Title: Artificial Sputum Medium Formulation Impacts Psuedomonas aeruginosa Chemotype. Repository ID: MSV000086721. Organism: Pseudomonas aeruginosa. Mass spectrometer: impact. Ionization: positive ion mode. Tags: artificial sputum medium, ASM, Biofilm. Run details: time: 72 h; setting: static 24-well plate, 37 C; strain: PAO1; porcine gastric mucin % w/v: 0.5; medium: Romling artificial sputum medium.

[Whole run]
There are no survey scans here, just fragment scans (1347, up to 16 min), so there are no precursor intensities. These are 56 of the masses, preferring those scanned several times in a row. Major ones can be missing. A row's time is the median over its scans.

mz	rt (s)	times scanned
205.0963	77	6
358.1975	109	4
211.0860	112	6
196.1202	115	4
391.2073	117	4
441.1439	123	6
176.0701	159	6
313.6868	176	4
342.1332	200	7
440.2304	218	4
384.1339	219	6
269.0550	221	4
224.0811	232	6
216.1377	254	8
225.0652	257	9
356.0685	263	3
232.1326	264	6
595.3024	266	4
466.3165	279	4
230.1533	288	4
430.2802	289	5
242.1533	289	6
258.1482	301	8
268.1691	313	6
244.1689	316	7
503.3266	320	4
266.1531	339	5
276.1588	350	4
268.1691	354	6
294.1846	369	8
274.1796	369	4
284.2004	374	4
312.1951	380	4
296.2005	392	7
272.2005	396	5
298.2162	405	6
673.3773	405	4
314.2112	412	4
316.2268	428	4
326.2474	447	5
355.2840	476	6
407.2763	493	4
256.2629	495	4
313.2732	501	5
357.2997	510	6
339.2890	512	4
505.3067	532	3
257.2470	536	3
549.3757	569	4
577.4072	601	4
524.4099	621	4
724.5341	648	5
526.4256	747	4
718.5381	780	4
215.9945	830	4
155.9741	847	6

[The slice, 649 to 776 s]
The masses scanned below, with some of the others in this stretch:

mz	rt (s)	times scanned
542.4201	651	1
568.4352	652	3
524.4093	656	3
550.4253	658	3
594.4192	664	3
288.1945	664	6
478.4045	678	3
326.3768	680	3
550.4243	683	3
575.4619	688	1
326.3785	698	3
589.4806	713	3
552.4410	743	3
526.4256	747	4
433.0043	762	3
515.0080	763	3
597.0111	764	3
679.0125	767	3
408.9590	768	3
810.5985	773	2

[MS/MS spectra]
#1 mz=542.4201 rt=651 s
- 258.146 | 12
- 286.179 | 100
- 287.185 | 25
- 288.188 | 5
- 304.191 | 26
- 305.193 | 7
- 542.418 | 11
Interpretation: Ion formula probably C34H56NO4+. Estimated probability 0.51.
Fragment ions: 286.179 = C18H24NO2+ | 304.191 = C18H26NO3+ | 542.418 = C34H56NO4+ (precursor)

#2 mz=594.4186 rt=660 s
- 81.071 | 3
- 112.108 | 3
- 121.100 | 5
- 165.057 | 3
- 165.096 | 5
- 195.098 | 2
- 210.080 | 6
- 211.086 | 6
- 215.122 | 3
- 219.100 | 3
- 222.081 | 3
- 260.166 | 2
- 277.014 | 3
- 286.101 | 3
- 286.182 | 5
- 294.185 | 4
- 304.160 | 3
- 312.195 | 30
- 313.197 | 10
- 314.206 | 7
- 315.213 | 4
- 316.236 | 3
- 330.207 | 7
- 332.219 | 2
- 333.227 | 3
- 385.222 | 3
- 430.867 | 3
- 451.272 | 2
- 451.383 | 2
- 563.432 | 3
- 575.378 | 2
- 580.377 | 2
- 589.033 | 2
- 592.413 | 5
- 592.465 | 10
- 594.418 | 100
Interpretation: By mass alone: 121.100 C9H13+, 81.071 C6H9+. Formula: undetermined. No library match.

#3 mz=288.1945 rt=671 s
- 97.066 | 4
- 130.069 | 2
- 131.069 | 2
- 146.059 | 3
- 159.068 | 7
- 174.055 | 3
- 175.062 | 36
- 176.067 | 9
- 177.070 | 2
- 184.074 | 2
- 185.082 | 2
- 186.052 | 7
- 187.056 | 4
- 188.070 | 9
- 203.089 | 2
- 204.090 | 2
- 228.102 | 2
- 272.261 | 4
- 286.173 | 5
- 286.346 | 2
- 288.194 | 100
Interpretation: Composition C18H26NO2+; not identified further. Estimated probability 0.97. Likely class: Quinolines and derivatives.
Fragment ions: 159.068 = C10H9NO+• | 174.055 = C10H8NO2+ | 175.062 = C10H9NO2+• | 188.070 = C11H10NO2+ | 288.194 = C18H26NO2+ (precursor)

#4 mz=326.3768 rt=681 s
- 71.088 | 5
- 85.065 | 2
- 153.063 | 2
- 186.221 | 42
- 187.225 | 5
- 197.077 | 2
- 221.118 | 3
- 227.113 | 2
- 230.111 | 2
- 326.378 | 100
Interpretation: Didecyl-dimethylammonium, CCCCCCCCCC[N+](C)(C)CCCCCCCCCC or a close isomer (C22H48N, [M]+). Estimated probability 0.91. Likely class: Organonitrogen compounds.
Fragment ions: 186.221 = C12H28N+ | 326.378 = C22H48N+ (precursor)

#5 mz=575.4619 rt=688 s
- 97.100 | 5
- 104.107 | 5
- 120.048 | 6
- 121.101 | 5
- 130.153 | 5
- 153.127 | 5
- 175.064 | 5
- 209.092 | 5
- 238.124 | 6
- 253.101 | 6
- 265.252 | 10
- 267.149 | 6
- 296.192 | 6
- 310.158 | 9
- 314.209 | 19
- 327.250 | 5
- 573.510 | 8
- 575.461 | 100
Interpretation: By mass alone: 121.101 C9H13+, 104.107 C5H14NO+. Formula: undetermined. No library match.

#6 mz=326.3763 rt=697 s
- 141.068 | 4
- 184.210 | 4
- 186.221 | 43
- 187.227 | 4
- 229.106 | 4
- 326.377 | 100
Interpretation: Composition C22H48N+; not identified further. Estimated probability 1.00. Likely class: Organonitrogen compounds.
Fragment ions: 186.221 = C12H28N+ | 326.377 = C22H48N+ (precursor)

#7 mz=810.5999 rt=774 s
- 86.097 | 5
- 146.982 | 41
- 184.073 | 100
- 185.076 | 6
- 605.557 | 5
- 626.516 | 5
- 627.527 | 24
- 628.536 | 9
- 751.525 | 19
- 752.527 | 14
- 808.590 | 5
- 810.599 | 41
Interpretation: Composition C44H86NNaO8P+; not identified further. Estimated probability 0.95.
Fragment ions: 86.097 = C5H12N+ | 146.982 = C2H5NaO4P+ | 751.525 = C41H77NaO8P+ loss of C3H9N | 810.599 = C44H86NNaO8P+ (precursor)

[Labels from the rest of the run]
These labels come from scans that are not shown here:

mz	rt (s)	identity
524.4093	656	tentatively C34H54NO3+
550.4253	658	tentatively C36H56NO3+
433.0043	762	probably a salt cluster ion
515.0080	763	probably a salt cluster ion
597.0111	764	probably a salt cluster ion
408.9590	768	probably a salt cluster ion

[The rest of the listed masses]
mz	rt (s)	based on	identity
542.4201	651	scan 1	tentatively C34H56NO4+
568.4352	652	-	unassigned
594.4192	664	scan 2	unassigned
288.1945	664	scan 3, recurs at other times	C18H26NO2+ (perhaps background, or a peak's tail)
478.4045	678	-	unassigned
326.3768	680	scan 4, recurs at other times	Didecyl-dimethylammonium or an isomer, C22H48N [M]+, usually a lab contaminant (perhaps background, or a peak's tail)
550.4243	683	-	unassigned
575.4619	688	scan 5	unassigned
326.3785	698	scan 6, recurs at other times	C22H48N+ (perhaps background, or a peak's tail)
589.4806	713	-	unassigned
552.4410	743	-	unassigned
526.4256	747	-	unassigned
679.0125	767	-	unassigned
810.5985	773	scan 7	C44H86NNaO8P+